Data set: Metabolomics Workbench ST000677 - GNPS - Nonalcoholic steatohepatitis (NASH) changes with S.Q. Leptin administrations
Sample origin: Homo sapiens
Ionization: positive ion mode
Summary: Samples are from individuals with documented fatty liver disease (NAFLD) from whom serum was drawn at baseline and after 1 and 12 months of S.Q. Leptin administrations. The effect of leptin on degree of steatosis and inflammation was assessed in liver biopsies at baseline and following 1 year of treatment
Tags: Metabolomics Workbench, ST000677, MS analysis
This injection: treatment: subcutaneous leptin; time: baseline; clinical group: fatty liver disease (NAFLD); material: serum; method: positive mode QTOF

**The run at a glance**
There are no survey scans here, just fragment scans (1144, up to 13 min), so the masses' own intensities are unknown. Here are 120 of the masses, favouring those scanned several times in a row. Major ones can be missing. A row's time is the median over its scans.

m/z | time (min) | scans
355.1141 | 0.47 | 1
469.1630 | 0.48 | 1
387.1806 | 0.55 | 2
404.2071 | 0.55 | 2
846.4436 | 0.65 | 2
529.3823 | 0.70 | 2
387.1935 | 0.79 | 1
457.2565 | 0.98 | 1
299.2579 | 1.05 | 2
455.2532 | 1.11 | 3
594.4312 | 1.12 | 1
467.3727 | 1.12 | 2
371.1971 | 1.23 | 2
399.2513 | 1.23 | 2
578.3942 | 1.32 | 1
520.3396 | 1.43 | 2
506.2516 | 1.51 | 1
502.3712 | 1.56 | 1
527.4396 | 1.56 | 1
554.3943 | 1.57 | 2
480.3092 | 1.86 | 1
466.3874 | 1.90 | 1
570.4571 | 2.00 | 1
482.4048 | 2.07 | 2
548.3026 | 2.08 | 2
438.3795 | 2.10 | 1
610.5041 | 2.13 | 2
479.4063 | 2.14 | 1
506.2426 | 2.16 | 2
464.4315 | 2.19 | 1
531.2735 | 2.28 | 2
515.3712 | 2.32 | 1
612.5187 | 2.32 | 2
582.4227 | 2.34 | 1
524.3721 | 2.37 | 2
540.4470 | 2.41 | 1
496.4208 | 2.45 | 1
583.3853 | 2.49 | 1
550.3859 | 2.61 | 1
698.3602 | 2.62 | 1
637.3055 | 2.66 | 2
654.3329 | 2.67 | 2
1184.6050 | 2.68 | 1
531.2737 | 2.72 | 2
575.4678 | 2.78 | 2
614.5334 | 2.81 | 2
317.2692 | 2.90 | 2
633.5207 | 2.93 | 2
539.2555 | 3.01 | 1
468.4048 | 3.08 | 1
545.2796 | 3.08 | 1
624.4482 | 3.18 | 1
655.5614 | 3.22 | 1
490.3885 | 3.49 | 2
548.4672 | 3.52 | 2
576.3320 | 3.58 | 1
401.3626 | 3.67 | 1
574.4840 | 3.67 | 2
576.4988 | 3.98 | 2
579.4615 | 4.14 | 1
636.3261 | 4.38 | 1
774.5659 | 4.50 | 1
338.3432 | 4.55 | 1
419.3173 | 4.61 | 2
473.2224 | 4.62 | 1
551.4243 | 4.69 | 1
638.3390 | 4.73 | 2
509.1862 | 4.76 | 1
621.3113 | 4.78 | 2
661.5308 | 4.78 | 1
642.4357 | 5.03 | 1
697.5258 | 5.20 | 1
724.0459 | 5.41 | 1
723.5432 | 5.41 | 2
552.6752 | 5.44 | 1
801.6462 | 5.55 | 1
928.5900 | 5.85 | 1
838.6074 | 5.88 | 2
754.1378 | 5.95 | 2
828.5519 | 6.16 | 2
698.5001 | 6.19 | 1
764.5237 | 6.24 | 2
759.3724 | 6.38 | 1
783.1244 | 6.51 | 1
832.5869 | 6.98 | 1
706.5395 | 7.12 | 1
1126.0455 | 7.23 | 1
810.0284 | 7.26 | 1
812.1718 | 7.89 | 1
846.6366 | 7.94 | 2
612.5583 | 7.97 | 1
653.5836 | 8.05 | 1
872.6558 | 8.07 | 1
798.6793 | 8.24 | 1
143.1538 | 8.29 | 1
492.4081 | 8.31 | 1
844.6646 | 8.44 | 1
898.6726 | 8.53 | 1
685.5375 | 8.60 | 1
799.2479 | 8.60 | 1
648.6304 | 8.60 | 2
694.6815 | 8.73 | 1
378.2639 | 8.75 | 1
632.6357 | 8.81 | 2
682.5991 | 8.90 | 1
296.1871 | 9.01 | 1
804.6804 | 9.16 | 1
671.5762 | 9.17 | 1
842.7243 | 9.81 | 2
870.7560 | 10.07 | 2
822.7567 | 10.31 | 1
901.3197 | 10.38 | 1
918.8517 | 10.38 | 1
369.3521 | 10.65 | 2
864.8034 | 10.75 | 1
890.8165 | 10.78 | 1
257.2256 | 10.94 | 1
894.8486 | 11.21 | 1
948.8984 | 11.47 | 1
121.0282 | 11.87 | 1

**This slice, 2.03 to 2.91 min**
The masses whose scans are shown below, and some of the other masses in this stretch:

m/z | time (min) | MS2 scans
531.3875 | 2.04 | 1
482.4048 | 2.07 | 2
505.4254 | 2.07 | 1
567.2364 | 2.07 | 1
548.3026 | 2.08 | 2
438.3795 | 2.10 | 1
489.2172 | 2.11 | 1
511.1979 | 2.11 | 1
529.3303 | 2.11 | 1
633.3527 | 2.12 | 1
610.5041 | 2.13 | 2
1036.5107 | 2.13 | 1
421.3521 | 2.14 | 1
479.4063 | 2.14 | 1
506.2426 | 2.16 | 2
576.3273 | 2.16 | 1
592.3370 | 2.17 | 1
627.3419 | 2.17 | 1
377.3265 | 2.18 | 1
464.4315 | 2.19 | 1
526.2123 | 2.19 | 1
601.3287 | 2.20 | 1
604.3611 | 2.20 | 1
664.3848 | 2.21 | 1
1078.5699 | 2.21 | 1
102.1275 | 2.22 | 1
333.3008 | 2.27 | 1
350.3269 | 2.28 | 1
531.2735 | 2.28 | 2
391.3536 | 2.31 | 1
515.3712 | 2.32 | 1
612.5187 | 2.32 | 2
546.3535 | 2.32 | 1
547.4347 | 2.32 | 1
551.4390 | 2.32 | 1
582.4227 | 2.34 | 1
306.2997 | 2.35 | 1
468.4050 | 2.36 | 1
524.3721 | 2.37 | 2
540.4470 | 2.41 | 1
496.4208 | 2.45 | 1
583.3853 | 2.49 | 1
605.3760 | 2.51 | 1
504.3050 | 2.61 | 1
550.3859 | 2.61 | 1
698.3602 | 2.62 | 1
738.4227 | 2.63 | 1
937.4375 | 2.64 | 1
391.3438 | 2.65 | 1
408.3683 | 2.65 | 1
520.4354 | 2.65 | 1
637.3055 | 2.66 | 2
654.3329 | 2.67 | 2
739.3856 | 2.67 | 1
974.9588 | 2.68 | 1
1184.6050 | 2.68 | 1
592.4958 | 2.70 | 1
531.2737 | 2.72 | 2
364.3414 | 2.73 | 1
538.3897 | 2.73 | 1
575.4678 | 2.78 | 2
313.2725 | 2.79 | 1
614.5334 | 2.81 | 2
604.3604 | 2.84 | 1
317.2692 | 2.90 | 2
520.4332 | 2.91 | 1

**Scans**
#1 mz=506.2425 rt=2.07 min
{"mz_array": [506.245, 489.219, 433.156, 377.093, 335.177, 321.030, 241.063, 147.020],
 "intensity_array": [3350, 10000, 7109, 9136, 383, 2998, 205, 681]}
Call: Fragment formulas: 433.156 C19H31O7P2+, 377.093 C15H23O7P2+, 321.030 C11H15O7P2+, 147.020 C5H8O3P+. C23H42NO7P2+; most likely C23H38O7P2 as [M+NH4]+. No structure assigned. Estimated probability 0.81.
Possible structures for C23H38O7P2 [M+NH4]+ (probability):
CC(C)(C)c1cc(C(C)(C)C)c(OP2OCC3(CO2)COP(=O)(O)OC3)c(C(C)(C)C)c1 (in silico): 18%
not listed: 82%

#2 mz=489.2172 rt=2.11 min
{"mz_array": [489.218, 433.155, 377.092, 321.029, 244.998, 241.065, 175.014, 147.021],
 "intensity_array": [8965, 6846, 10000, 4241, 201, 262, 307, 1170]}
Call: Comes out with scan 1, and the two masses fit one molecule, C23H38O7P2, as [M+NH4]+ there and [M+H]+ here. So this ion is probably C23H39O7P2+.

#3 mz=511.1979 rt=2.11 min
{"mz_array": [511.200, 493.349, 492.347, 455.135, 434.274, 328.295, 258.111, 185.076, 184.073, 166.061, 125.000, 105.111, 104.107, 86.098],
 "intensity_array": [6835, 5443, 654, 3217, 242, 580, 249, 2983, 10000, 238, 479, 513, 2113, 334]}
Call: Comes out with scan 1, and together they fit one molecule, C23H38O7P2, as [M+NH4]+ there and [M+Na]+ here. From this scan alone: Neutral losses: C4H8 to 455.135. Small ions: 104.107 C5H14NO+.

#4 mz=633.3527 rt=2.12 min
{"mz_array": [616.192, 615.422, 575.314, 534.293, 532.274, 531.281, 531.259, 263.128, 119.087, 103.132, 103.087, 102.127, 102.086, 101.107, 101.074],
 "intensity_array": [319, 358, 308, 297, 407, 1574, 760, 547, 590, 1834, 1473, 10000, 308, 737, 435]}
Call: Small ions: 103.087 C4H11N2O+, 102.127 C6H16N+, 101.107 C5H13N2+.

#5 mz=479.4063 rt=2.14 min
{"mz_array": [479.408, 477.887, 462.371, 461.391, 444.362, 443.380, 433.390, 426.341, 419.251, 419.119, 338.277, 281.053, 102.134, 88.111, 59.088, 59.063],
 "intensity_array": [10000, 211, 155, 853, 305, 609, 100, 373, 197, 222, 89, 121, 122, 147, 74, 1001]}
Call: Ion formula C25H55N2O6+; adduct and structure open. This ion alone may not settle the call.

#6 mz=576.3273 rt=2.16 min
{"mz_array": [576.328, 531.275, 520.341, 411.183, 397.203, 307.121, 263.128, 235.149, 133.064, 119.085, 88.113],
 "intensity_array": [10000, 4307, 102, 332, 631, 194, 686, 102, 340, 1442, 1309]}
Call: Small ions: 119.085 C9H11+, 88.113 C5H14N+.

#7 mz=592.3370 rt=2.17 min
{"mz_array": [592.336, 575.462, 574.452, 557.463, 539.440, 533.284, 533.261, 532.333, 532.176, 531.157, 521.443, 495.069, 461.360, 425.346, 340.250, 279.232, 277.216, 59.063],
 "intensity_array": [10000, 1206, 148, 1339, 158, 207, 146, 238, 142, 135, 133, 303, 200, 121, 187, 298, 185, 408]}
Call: Neutral losses: C3H9N to 533.261.

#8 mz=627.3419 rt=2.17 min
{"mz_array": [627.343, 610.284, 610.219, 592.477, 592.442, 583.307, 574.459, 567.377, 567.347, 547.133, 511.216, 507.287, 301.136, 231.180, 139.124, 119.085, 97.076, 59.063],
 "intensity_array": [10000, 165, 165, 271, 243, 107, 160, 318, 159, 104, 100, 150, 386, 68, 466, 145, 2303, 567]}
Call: Small ions: 119.085 C9H11+, 97.076 C5H9N2+.

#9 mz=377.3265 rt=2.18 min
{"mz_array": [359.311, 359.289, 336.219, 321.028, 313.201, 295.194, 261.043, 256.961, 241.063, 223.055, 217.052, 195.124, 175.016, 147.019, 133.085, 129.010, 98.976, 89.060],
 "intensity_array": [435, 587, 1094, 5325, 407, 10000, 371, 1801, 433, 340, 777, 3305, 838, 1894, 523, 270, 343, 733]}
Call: Best ion formula, uncertain: C21H45O5+. A better scan would help confirm this.

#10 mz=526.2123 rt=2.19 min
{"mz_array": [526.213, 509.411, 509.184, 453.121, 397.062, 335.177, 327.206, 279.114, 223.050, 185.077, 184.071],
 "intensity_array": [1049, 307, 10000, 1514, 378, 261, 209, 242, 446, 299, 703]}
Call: Neutral losses: NH3 to 509.184.

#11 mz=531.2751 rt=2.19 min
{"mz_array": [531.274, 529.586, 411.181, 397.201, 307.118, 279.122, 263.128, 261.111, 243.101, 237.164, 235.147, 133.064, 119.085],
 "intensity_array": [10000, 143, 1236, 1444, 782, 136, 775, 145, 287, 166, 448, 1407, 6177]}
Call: Best ion formula, uncertain: C33H39O6+. This ion alone may not settle the call. Estimated probability 0.87.

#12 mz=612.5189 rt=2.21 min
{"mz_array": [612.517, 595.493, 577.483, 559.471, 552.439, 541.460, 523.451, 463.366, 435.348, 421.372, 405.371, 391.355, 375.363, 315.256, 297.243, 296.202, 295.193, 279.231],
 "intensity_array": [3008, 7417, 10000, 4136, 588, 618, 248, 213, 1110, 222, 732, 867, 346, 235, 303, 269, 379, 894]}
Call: Neutral losses: NH3 to 595.493. C36H70NO6+; most likely C36H66O6 as [M+NH4]+. No structure assigned. Estimated probability 0.86.

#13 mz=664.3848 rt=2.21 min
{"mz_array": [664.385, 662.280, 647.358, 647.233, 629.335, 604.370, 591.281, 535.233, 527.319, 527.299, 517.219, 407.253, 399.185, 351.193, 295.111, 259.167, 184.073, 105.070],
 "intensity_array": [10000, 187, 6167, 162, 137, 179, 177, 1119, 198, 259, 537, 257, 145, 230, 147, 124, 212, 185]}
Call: Neutral losses: NH3 to 647.358. Best ion formula, uncertain: C40H50N5O4+. A better scan would help confirm this. Estimated probability 0.72.

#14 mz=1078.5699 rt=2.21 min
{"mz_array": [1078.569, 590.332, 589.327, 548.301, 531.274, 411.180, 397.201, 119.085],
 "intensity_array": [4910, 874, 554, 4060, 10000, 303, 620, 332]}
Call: Best ion formula, uncertain: C66H80NO12+. This ion alone may not settle the call. Some main peaks are unassigned, so the spectrum may be mixed.

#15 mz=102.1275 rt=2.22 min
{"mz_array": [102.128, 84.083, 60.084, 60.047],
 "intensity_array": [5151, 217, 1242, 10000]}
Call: Best ion formula, uncertain: C6H16N+.

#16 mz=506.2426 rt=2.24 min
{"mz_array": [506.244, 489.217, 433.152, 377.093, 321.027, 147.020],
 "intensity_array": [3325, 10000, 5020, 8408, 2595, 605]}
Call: C23H42NO7P2+; most likely C23H38O7P2 as [M+NH4]+. No structure assigned. Estimated probability 0.81.
Possible structures for C23H38O7P2 [M+NH4]+ (probability):
CC(C)(C)c1cc(C(C)(C)C)c(OP2OCC3(CO2)COP(=O)(O)OC3)c(C(C)(C)C)c1 (in silico): 18%
not listed: 82%

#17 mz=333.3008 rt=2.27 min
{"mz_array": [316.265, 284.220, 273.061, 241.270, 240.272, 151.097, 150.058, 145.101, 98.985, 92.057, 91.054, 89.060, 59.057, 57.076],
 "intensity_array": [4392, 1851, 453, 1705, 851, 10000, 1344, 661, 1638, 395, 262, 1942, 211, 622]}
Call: Ion formula C19H41O4+; adduct and structure open. This ion alone may not settle the call. Estimated probability 0.96.

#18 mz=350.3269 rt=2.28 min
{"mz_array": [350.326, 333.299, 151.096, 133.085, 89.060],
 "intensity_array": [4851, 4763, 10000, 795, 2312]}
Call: Neutral losses: NH3 to 333.299. [M+NH4]+ of C19H40O4; a weak lead is 2-[2-(2-tridecoxyethoxy)ethoxy]ethanol, CCCCCCCCCCCCCOCCOCCOCCO or something close to it. Estimated probability 0.51.

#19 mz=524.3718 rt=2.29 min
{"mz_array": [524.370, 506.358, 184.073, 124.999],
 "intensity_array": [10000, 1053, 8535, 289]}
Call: Assigned ions: 506.358 C26H53NO6P+, 184.073 C5H15NO4P+. Ion formula C26H55NO7P+; adduct and structure open. Estimated probability 1.00.

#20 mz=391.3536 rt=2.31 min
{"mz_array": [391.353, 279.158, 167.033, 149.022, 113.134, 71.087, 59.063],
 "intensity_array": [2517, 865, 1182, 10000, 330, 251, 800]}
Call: Ion formula C21H47N2O4+; adduct and structure open. This ion alone may not settle the call.

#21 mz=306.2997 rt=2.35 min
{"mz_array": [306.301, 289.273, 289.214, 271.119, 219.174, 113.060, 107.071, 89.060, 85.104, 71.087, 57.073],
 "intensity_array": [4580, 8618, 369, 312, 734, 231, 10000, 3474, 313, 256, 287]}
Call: Fragments: 289.273 C17H37O3+, 107.071 C4H11O3+. C17H40NO3+; most likely C17H36O3 as [M+NH4]+. No structure assigned. Estimated probability 0.95.
Possible structures for C17H36O3 [M+NH4]+ (probability):
2-(2-tridecoxyethoxy)ethanol, CCCCCCCCCCCCCOCCOCCO: 44%
2-[2-(11-methyldodecoxy)ethoxy]ethanol, CC(C)CCCCCCCCCCOCCOCCO: 3%
not listed: 53%

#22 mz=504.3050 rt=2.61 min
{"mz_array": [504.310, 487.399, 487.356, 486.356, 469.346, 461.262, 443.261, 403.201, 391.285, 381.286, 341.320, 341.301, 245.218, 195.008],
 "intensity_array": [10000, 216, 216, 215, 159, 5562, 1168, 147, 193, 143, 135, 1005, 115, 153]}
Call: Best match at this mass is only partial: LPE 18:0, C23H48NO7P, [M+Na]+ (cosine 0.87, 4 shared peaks).

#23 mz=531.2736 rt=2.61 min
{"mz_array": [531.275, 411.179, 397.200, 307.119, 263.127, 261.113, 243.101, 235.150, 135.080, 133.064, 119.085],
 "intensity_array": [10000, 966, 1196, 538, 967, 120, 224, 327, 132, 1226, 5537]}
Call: Best ion formula, uncertain: C33H39O6+. This ion alone may not settle the call. Estimated probability 0.58.

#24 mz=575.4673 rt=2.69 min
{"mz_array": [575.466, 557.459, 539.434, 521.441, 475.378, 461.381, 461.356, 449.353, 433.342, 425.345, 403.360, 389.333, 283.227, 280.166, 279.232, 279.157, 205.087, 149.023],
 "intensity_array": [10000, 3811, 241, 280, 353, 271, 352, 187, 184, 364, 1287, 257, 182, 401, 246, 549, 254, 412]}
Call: Ion formula C36H63O5+; adduct and structure open. This ion alone may not settle the call. Estimated probability 0.96.

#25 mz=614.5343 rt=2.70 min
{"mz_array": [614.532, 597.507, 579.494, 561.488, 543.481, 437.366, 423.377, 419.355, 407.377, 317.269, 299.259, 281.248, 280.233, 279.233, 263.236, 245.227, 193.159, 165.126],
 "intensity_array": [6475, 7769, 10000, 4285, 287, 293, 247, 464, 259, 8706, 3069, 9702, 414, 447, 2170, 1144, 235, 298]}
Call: Neutral losses: NH3 to 597.507, H2O + NH3 to 579.494. C36H72NO6+; most likely C36H68O6 as [M+NH4]+. No structure assigned. Estimated probability 0.90.

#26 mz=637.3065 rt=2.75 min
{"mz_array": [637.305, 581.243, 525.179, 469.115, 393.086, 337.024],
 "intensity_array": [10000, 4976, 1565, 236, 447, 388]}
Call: Neutral losses: C4H8 to 581.243. Best ion formula, uncertain: C33H51O8P2+. This ion alone may not settle the call. Estimated probability 0.76.

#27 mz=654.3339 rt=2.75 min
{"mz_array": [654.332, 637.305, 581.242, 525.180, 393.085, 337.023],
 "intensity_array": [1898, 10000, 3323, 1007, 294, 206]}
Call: Neutral losses: NH3 to 637.305. Tentatively CC(C)(C)c1ccc(OP2(=O)OCC3(CO2)COP(=O)(Oc2ccc(C(C)(C)C)cc2C(C)(C)C)OC3)c(C(C)(C)C)c1 (C33H50O8P2, [M+NH4]+). Estimated probability 0.63.
Possible structures for C33H50O8P2 [M+NH4]+ (probability):
CC(C)(C)c1ccc(OP2(=O)OCC3(CO2)COP(=O)(Oc2ccc(C(C)(C)C)cc2C(C)(C)C)OC3)c(C(C)(C)C)c1: 63%
not listed: 37%

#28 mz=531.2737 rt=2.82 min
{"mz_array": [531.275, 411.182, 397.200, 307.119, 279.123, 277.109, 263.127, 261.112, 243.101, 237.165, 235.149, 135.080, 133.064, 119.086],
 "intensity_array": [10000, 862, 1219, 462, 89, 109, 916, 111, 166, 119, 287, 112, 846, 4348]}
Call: Small ions: 119.086 C9H11+. Tentative formulas, best first: C25H43N2O8S+ 0.10.

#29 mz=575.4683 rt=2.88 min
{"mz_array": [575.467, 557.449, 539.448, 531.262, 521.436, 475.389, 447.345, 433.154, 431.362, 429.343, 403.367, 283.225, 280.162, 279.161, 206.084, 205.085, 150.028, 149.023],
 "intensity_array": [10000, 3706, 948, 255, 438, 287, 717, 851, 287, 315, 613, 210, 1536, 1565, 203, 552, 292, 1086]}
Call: Neutral losses: 2 H2O to 539.448, 3 H2O to 521.436. Best ion formula, uncertain: C36H63O5+. This spectrum alone may not be enough to confirm it.

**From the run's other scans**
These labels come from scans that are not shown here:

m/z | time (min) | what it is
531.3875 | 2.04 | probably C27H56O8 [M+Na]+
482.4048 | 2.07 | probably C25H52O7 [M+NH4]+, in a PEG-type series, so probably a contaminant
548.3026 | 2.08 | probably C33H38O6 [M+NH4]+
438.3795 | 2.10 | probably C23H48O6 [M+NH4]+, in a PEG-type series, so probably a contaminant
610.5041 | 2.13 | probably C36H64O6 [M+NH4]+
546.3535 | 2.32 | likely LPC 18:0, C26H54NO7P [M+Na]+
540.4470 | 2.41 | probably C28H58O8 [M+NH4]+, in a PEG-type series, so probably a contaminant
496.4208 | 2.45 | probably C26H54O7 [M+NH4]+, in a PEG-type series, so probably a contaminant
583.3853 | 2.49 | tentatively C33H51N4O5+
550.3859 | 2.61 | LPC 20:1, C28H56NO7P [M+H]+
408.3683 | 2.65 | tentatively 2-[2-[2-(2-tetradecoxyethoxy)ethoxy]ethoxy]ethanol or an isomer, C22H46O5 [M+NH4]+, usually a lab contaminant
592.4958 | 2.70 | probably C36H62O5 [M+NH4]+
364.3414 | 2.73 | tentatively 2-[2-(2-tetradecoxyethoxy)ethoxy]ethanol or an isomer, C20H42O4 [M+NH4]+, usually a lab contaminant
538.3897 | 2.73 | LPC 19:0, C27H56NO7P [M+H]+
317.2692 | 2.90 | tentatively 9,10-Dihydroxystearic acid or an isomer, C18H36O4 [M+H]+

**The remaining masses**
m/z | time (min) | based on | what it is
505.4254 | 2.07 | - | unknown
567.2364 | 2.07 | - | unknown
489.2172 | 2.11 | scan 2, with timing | probably [M+H]+ of the molecule that gives 506.2426 (C23H38O7P2)
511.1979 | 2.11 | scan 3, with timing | probably [M+Na]+ of the molecule that gives 506.2426 (C23H38O7P2)
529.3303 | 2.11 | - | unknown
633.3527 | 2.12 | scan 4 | unknown
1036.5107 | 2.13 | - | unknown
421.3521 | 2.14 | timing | probably [M+H]+ of the molecule that gives 438.3795 (C23H48O6), in a PEG-type series, so probably a contaminant
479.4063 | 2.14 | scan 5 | probably C25H55N2O6+
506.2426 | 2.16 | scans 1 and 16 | probably C23H38O7P2 [M+NH4]+
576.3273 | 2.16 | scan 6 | unknown
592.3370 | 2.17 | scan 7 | unknown
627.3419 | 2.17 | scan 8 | unknown
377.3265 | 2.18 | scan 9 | tentatively C21H45O5+
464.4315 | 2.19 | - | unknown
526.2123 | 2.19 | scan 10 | unknown
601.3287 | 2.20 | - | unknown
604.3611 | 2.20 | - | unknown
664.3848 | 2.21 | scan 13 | tentatively C40H50N5O4+
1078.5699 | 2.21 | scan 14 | tentatively C66H80NO12+ (the spectrum may be mixed)
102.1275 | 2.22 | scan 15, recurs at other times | tentatively C6H16N+ (perhaps background, or a peak's tail)
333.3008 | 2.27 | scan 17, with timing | probably [M+H]+ of the molecule that gives 350.3269 (tentatively 2-[2-(2-tridecoxyethoxy)ethoxy]ethanol or an isomer), usually a lab contaminant
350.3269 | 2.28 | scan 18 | tentatively 2-[2-(2-tridecoxyethoxy)ethoxy]ethanol or an isomer, C19H40O4 [M+NH4]+, usually a lab contaminant
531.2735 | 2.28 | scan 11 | tentatively C33H39O6+
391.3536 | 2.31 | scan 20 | probably C21H47N2O4+
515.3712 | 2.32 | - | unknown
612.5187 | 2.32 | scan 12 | probably C36H66O6 [M+NH4]+
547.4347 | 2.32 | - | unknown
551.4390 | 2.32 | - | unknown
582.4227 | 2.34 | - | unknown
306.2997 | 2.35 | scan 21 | probably C17H36O3 [M+NH4]+, in a PEG-type series, so probably a contaminant
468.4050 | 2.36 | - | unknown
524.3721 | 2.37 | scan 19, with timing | probably [M+H]+ of the molecule that gives 546.3535 (likely LPC 18:0)
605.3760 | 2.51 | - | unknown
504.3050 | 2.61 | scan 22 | unknown
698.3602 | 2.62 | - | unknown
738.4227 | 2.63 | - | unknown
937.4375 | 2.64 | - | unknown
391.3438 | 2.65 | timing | probably [M+H]+ of the molecule that gives 408.3683 (C22H46O5), usually a lab contaminant
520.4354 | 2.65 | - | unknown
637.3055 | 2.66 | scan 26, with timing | probably [M+H]+ of the molecule that gives 654.3329 (C33H50O8P2), usually a lab contaminant
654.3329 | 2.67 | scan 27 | tentatively CC(C)(C)c1ccc(OP2(=O)OCC3(CO2)COP(=O)(Oc2ccc(C(C)(C)C)cc2C(C)(C)C)OC3)c(C(C)(C)C)c1, C33H50O8P2 [M+NH4]+, usually a lab contaminant
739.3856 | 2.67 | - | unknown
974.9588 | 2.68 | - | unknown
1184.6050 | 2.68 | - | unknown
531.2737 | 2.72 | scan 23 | tentatively C33H39O6+
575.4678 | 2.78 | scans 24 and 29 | probably C36H63O5+
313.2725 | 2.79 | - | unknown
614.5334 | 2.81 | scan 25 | probably C36H68O6 [M+NH4]+
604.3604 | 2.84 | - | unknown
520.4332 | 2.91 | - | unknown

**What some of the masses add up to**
- At 2.10 min, 2 masses probably come from one molecule, C23H48O6, in a PEG-type series, so probably a contaminant: 438.3795 [M+NH4]+ and 421.3521 [M+H]+.
- At 2.16 min, 3 masses probably come from one molecule, C23H38O7P2: 506.2426 [M+NH4]+, 489.2172 [M+H]+ and 511.1979 [M+Na]+.
- At 2.28 min, 2 masses probably come from one molecule, tentatively 2-[2-(2-tridecoxyethoxy)ethoxy]ethanol or an isomer (C19H40O4), usually a lab contaminant: 350.3269 [M+NH4]+ and 333.3008 [M+H]+.
- At 2.32 min, 2 masses probably come from one molecule, likely LPC 18:0 (C26H54NO7P): 546.3535 [M+Na]+ and 524.3721 [M+H]+.
- At 2.65 min, 2 masses probably come from one molecule, tentatively 2-[2-[2-(2-tetradecoxyethoxy)ethoxy]ethoxy]ethanol or an isomer (C22H46O5), usually a lab contaminant: 408.3683 [M+NH4]+ and 391.3438 [M+H]+.
- At 2.67 min, 2 masses probably come from one molecule, tentatively CC(C)(C)c1ccc(OP2(=O)OCC3(CO2)COP(=O)(Oc2ccc(C(C)(C)C)cc2C(C)(C)C)OC3)c(C(C)(C)C)c1 (C33H50O8P2), usually a lab contaminant: 654.3329 [M+NH4]+ and 637.3055 [M+H]+.